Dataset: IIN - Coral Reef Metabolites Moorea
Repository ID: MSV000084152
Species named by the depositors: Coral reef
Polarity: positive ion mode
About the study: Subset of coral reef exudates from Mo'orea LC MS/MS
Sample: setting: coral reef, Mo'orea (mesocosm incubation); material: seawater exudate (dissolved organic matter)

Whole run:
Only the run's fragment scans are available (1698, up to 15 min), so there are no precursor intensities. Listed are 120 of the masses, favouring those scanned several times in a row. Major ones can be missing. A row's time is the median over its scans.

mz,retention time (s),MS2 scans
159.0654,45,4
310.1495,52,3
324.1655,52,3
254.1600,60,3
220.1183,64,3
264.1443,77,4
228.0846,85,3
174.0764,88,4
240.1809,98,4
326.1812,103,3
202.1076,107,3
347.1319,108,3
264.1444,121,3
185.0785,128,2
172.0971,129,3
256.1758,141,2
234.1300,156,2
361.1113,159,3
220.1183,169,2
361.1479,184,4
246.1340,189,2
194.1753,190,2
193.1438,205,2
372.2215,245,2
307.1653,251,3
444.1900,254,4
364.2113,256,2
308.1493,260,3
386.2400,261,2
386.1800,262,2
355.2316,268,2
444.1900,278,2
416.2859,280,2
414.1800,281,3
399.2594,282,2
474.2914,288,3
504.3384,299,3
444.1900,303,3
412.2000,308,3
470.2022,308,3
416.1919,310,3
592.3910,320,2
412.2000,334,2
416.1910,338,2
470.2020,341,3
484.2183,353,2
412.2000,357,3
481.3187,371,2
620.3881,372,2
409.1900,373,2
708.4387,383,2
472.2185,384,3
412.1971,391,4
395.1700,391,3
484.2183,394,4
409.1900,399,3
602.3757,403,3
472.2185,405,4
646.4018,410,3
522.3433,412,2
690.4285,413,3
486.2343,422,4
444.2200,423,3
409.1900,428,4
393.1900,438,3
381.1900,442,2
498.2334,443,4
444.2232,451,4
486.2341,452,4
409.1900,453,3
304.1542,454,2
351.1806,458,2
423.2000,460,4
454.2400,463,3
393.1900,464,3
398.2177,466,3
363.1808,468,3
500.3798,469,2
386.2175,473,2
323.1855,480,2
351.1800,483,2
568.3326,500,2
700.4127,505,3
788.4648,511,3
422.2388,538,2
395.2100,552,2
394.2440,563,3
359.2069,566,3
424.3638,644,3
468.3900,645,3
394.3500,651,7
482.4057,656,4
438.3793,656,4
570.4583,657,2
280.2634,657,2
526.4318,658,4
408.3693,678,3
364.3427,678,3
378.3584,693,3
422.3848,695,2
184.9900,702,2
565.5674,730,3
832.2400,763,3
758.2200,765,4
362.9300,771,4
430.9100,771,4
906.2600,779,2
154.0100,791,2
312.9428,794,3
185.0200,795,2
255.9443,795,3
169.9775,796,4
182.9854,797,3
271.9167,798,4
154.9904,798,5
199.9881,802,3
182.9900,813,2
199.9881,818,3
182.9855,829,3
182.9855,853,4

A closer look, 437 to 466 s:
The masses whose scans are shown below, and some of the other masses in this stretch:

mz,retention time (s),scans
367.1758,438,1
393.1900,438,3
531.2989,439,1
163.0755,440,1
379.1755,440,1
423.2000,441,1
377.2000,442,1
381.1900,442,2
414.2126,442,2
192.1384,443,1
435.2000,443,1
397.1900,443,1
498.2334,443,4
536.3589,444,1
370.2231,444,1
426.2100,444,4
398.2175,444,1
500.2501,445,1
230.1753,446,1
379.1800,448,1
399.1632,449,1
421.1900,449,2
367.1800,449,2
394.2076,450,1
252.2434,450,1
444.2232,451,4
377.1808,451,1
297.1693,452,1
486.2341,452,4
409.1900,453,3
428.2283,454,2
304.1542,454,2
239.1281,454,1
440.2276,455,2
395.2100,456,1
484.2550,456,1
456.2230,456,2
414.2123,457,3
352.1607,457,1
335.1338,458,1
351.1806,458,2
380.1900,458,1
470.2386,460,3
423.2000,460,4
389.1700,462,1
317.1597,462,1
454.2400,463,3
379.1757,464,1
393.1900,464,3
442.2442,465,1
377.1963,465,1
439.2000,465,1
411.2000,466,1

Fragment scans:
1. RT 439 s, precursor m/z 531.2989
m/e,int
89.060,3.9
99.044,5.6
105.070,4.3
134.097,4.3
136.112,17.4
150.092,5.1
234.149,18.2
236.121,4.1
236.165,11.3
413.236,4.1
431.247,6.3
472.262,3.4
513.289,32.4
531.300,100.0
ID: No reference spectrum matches. Ranked ion formulas (unconfirmed): C30H44ClN2O4+ 0.15. Mass differences fit H2O to 513.289. Small ions: 150.092 C9H12NO+, 136.112 C9H14N+, 134.097 C9H12N+, 105.070 C8H9+, 99.044 C5H7O2+.

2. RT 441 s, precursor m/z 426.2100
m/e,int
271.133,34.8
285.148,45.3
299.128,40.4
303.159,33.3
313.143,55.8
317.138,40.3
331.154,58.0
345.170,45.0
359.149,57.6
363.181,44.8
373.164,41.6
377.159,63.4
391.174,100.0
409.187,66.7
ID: Fragments: 409.187 C21H29O8+, 377.159 C20H25O7+, 359.149 C20H23O6+, 331.154 C19H23O5+, 313.143 C19H21O4+, 285.148 C18H21O3+. C21H32NO8+; most likely C21H28O8 as [M+NH4]+. No structure assigned.

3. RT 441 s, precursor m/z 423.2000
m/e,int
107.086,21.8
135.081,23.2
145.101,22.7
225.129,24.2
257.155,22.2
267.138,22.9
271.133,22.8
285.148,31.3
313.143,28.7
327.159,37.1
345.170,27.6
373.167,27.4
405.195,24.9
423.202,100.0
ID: C22H31O8+; most likely C22H30O8 as [M+H]+. No structure assigned. This scan alone may not settle the call.

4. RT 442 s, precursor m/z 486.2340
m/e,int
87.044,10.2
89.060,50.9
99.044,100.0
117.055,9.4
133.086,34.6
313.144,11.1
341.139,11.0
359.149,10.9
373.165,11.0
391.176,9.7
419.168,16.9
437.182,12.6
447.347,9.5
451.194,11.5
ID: Fragments: 437.182 C22H29O9+, 133.086 C6H13O3+, 99.044 C5H7O2+, 89.060 C4H9O2+. C23H36NO10+; most likely C23H32O10 as [M+NH4]+. No structure assigned.

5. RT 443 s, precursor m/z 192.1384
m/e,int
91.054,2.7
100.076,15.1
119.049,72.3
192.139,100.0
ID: Tentatively DEET, CCN(CC)C(=O)c1cccc(C)c1 (C12H17NO, [M+H]+).
Chance of each structure for C12H17NO [M+H]+: 69% DEET, CCN(CC)C(=O)c1cccc(C)c1 | 31% not listed

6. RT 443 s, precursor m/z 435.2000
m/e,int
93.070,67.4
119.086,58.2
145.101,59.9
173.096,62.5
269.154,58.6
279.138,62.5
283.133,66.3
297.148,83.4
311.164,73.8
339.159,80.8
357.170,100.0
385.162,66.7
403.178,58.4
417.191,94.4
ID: Fragments: 417.191 C23H29O7+, 357.170 C21H25O5+, 339.159 C21H23O4+, 311.164 C20H23O3+, 297.148 C19H21O3+, 93.070 C7H9+. C23H31O8+; most likely C23H30O8 as [M+H]+. No structure assigned. Class: Prenol lipids.

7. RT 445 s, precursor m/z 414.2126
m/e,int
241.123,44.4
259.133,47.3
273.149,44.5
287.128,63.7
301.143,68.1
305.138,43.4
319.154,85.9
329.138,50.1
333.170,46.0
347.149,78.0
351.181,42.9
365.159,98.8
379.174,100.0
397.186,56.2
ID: Assigned product ions: 365.159 C19H25O7+, 347.149 C19H23O6+, 319.154 C18H23O5+. C20H32NO8+; most likely C20H28O8 as [M+NH4]+. No structure assigned.

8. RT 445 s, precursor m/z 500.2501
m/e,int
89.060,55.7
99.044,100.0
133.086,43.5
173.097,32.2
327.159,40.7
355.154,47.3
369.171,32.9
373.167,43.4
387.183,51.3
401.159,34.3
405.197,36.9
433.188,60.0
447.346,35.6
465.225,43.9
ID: Peaks explained: 433.188 C23H29O8+, 355.154 C21H23O5+, 99.044 C5H7O2+, 89.060 C4H9O2+. Best ion formula, uncertain: C24H38NO10+.

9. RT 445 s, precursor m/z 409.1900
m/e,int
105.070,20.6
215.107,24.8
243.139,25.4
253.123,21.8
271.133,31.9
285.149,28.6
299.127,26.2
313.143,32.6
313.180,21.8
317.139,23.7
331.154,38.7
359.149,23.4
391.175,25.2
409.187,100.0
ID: Probably not a sample metabolite as such: calcium adduct ion, CaC17H36NO5Cl+.

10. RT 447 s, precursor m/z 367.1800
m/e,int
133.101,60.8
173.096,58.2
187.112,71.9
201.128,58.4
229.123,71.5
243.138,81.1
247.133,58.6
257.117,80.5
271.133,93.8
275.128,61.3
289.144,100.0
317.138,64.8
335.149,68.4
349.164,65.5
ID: Probably not a sample metabolite as such: calcium adduct ion, CaC18H31O5+.

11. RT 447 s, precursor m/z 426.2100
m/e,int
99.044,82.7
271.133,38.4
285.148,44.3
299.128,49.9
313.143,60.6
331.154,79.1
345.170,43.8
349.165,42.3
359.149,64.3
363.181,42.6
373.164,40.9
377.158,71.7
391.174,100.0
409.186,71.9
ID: Fragment formulas: 409.186 C21H29O8+, 391.174 C21H27O7+, 359.149 C20H23O6+, 331.154 C19H23O5+, 313.143 C19H21O4+, 99.044 C5H7O2+. C21H32NO8+; most likely C21H28O8 as [M+NH4]+. No structure assigned.

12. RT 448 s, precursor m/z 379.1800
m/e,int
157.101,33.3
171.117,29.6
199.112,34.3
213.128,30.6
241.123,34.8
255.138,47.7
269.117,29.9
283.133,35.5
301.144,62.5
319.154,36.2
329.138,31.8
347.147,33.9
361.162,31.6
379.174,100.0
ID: Probably not a sample metabolite as such: calcium adduct ion, CaC16H34NO4Cl+.

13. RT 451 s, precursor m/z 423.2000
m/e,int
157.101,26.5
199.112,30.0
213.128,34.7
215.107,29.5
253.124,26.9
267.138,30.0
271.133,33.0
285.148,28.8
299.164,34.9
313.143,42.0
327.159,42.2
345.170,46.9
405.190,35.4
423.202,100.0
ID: Assigned product ions: 405.190 C22H29O7+, 345.170 C20H25O5+, 327.159 C20H23O4+, 313.143 C19H21O4+, 299.164 C19H23O3+, 213.128 C15H17O+. C22H31O8+; most likely C22H30O8 as [M+H]+. No structure assigned.

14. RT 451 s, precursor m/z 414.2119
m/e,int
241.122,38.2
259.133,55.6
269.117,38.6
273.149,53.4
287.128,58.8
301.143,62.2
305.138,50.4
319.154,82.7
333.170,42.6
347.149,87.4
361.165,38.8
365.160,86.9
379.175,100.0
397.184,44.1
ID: Peaks explained: 379.175 C20H27O7+, 365.160 C19H25O7+, 347.149 C19H23O6+. C20H32NO8+; most likely C20H28O8 as [M+NH4]+. No structure assigned.

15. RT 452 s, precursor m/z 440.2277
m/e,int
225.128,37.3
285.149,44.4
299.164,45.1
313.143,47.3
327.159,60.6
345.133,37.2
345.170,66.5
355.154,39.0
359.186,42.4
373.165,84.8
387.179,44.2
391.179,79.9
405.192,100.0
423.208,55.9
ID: C22H34NO8+; most likely C22H30O8 as [M+NH4]+. No structure assigned.

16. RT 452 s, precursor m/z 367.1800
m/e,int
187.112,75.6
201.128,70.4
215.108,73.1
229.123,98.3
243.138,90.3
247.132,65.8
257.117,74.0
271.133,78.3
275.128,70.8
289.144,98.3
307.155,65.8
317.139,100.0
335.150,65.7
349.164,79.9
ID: Probably not a sample metabolite as such: calcium adduct ion, CaC18H31O5+.

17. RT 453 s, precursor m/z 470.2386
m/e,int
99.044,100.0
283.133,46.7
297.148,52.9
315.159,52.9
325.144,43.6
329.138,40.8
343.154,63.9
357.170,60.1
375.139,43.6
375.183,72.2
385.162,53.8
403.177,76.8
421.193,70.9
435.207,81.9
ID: Fragments: 357.170 C21H25O5+, 343.154 C20H23O5+, 99.044 C5H7O2+. Composition C23H36NO9+; not identified further.

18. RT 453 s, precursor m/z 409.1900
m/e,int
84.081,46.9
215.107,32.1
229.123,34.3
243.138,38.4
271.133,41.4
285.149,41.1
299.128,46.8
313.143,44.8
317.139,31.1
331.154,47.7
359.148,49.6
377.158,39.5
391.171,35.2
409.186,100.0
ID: Probably not a sample metabolite as such: calcium adduct ion, CaC17H36NO5Cl+.

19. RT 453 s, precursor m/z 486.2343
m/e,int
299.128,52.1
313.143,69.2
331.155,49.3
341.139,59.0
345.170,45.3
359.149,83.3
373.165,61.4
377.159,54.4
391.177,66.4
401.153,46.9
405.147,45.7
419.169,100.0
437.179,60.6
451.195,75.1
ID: Best ion formula, uncertain: C23H36NO10+.

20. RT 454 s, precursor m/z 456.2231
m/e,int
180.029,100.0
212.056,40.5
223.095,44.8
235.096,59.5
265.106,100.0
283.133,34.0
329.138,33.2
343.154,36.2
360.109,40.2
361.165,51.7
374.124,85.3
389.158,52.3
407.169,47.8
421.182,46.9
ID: Fragments: 265.106 C14H17O5+, 235.096 C13H15O4+, 180.029 C8H6NO4+. Composition C22H34NO9+; not identified further.

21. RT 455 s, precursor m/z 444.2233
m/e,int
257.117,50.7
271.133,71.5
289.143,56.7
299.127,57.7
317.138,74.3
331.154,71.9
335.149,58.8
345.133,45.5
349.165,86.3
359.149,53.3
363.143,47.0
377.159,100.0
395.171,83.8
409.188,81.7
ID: Assigned ions: 377.159 C20H25O7+, 349.165 C19H25O6+. C21H34NO9+; most likely C21H30O9 as [M+NH4]+. No structure assigned.

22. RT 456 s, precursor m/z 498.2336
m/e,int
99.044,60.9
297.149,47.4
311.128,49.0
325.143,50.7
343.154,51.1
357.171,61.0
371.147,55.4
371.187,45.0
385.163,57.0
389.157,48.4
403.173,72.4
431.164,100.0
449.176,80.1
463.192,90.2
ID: C24H36NO10+; most likely C24H32O10 as [M+NH4]+. No structure assigned. This scan alone may not settle the call.

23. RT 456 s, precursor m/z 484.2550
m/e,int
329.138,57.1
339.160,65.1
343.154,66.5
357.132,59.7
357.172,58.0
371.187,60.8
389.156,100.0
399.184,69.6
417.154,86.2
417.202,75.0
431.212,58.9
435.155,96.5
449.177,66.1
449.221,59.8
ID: Fragment formulas: 371.187 C22H27O5+, 339.160 C21H23O4+. Composition C24H38NO9+; not identified further. Much of the strong signal is not assigned to this ion.

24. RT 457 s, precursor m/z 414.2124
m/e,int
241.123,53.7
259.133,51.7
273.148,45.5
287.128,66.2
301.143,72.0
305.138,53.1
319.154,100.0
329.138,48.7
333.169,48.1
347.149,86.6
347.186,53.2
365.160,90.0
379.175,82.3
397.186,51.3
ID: Fragment formulas: 379.175 C20H27O7+, 365.160 C19H25O7+, 347.149 C19H23O6+, 319.154 C18H23O5+, 301.143 C18H21O4+, 287.128 C17H19O4+. C20H32NO8+; most likely C20H28O8 as [M+NH4]+. No structure assigned.

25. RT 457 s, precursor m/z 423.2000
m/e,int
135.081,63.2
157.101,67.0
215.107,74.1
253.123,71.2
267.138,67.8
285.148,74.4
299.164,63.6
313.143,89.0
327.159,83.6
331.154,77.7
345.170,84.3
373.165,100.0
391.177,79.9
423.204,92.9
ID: Fragment formulas: 373.165 C21H25O6+, 313.143 C19H21O4+. C22H31O8+; most likely C22H30O8 as [M+H]+. No structure assigned.

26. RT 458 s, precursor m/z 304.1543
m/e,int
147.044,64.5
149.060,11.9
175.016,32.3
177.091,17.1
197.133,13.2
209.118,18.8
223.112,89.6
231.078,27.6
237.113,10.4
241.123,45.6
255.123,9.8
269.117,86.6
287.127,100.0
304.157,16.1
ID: Assigned product ions: 287.127 C17H19O4+, 269.117 C17H17O3+, 241.123 C16H17O2+, 223.112 C16H15O+, 209.118 C12H17O3+, 147.044 C9H7O2+. C17H22NO4+; most likely C17H18O4 as [M+NH4]+. No structure assigned.

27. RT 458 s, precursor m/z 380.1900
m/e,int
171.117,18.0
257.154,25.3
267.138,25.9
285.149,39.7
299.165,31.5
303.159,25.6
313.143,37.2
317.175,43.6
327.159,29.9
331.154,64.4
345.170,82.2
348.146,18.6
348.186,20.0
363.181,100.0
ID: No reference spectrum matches. Formula: undetermined. Small ions: 171.117 C13H15+.

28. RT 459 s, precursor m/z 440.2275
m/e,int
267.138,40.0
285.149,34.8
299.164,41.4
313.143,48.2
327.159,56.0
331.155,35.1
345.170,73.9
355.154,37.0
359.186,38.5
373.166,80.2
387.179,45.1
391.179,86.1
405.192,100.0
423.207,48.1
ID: Fragments: 405.192 C22H29O7+, 387.179 C22H27O6+, 373.166 C21H25O6+, 345.170 C20H25O5+, 327.159 C20H23O4+, 313.143 C19H21O4+. C22H34NO8+; most likely C22H30O8 as [M+NH4]+. No structure assigned.

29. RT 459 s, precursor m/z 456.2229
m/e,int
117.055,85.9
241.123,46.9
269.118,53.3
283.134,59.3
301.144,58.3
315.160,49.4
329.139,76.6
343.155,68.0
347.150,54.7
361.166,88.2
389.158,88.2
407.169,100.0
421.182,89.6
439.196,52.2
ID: Fragments: 361.166 C20H25O6+, 329.139 C19H21O5+, 117.055 C5H9O3+. C22H34NO9+; most likely C22H30O9 as [M+NH4]+. No structure assigned.

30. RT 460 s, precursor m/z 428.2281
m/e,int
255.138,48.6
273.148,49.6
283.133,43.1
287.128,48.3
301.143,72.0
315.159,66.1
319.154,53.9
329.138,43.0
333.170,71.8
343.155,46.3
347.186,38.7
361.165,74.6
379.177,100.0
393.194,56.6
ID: Fragments: 379.177 C20H27O7+, 361.165 C20H25O6+. C21H34NO8+; most likely C21H30O8 as [M+NH4]+. No structure assigned.

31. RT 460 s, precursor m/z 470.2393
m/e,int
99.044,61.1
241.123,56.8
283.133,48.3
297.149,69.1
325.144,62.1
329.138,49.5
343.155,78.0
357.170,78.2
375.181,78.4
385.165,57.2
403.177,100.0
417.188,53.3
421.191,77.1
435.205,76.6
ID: Composition C23H36NO9+; not identified further.

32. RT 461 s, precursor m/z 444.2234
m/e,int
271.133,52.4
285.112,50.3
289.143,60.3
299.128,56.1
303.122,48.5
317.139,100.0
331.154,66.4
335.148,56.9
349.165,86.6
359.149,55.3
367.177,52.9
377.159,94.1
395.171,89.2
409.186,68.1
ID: Assigned product ions: 377.159 C20H25O7+, 317.139 C18H21O5+. C21H34NO9+; most likely C21H30O9 as [M+NH4]+. No structure assigned.

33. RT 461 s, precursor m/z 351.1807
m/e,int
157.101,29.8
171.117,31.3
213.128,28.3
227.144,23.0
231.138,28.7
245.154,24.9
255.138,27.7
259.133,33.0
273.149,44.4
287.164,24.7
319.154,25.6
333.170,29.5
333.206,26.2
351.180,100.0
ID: Fragment formulas: 273.149 C17H21O3+, 259.133 C16H19O3+, 171.117 C13H15+. Composition C19H27O6+; not identified further.

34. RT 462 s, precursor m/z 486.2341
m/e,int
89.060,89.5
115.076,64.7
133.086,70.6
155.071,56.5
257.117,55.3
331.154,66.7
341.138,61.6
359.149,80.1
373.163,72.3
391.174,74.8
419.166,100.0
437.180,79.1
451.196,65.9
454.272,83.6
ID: Peaks explained: 451.196 C23H31O9+, 437.180 C22H29O9+, 391.174 C21H27O7+, 359.149 C20H23O6+, 133.086 C6H13O3+, 89.060 C4H9O2+. Composition C23H36NO10+; not identified further.

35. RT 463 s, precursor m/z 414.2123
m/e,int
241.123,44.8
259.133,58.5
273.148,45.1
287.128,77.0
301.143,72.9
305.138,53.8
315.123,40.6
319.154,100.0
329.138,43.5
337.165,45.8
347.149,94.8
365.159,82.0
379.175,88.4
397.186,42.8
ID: Assigned product ions: 379.175 C20H27O7+, 365.159 C19H25O7+, 347.149 C19H23O6+, 319.154 C18H23O5+. C20H32NO8+; most likely C20H28O8 as [M+NH4]+. No structure assigned.

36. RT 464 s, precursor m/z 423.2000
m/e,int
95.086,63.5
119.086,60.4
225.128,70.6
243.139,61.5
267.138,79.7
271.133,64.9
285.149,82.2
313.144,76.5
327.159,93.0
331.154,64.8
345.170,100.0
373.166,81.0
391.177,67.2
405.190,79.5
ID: Assigned product ions: 345.170 C20H25O5+, 327.159 C20H23O4+, 285.149 C18H21O3+. C22H31O8+; most likely C22H30O8 as [M+H]+. No structure assigned.

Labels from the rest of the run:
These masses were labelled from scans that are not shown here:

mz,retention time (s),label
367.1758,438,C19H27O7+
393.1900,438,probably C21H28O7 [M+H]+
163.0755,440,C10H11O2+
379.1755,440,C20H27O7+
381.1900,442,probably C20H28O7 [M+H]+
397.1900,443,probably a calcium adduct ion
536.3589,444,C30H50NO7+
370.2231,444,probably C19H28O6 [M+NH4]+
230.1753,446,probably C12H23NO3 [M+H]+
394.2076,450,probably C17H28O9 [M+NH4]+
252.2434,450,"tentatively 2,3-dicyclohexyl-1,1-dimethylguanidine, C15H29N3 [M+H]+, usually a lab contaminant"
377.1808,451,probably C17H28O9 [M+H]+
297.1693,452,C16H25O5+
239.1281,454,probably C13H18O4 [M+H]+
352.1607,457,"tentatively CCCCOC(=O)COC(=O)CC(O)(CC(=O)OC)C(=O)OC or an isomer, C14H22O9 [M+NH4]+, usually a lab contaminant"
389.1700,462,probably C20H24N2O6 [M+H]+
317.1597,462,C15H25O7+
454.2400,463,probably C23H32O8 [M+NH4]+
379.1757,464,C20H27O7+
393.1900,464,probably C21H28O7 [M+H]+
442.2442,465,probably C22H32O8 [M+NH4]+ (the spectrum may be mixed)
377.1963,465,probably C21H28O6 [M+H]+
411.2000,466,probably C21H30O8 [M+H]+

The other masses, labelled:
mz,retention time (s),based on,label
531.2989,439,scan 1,no label
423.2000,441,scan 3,probably C22H30O8 [M+H]+
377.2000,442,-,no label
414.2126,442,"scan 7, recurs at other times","probably C20H28O8 [M+NH4]+ (perhaps background, or a peak's tail)"
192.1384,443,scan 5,"tentatively DEET, C12H17NO [M+H]+"
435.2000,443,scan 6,probably C23H30O8 [M+H]+
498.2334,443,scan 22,probably C24H32O10 [M+NH4]+
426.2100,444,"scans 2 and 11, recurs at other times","probably C21H28O8 [M+NH4]+ (perhaps background, or a peak's tail)"
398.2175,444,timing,probably [M+NH4]+ of the molecule that gives 381.1900 (C20H28O7)
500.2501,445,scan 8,tentatively C24H38NO10+
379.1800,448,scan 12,probably a calcium adduct ion
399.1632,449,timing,probably [M+Na]+ of the molecule that gives 377.1808 (C17H28O9)
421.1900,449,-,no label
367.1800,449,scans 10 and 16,probably a calcium adduct ion
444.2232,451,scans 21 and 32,probably C21H30O9 [M+NH4]+
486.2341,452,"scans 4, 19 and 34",probably C23H32O10 [M+NH4]+
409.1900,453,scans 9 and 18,probably a calcium adduct ion
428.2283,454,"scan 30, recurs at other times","probably C21H30O8 [M+NH4]+ (perhaps background, or a peak's tail)"
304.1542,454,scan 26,probably C17H18O4 [M+NH4]+
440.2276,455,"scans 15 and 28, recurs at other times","probably C22H30O8 [M+NH4]+ (perhaps background, or a peak's tail)"
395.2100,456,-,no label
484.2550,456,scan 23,probably C24H38NO9+ (the spectrum may be mixed)
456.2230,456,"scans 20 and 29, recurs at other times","probably C22H30O9 [M+NH4]+ (perhaps background, or a peak's tail)"
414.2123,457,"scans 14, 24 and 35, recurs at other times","probably C20H28O8 [M+NH4]+ (perhaps background, or a peak's tail)"
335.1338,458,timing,"probably [M+H]+ of the molecule that gives 352.1607 (tentatively CCCCOC(=O)COC(=O)CC(O)(CC(=O)OC)C(=O)OC or an isomer), usually a lab contaminant"
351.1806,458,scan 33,C19H27O6+
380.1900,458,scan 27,no label
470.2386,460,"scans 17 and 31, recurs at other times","C23H36NO9+ (perhaps background, or a peak's tail)"
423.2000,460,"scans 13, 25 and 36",probably C22H30O8 [M+H]+
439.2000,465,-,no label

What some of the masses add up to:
- At 442 s, 2 masses probably come from one molecule, C20H28O7: 381.1900 [M+H]+ and 398.2175 [M+NH4]+.
- At 451 s, 2 masses probably come from one molecule, C17H28O9: 377.1808 [M+H]+ and 399.1632 [M+Na]+.
- At 457 s, 2 masses probably come from one molecule, tentatively CCCCOC(=O)COC(=O)CC(O)(CC(=O)OC)C(=O)OC or an isomer (C14H22O9), usually a lab contaminant: 352.1607 [M+NH4]+ and 335.1338 [M+H]+.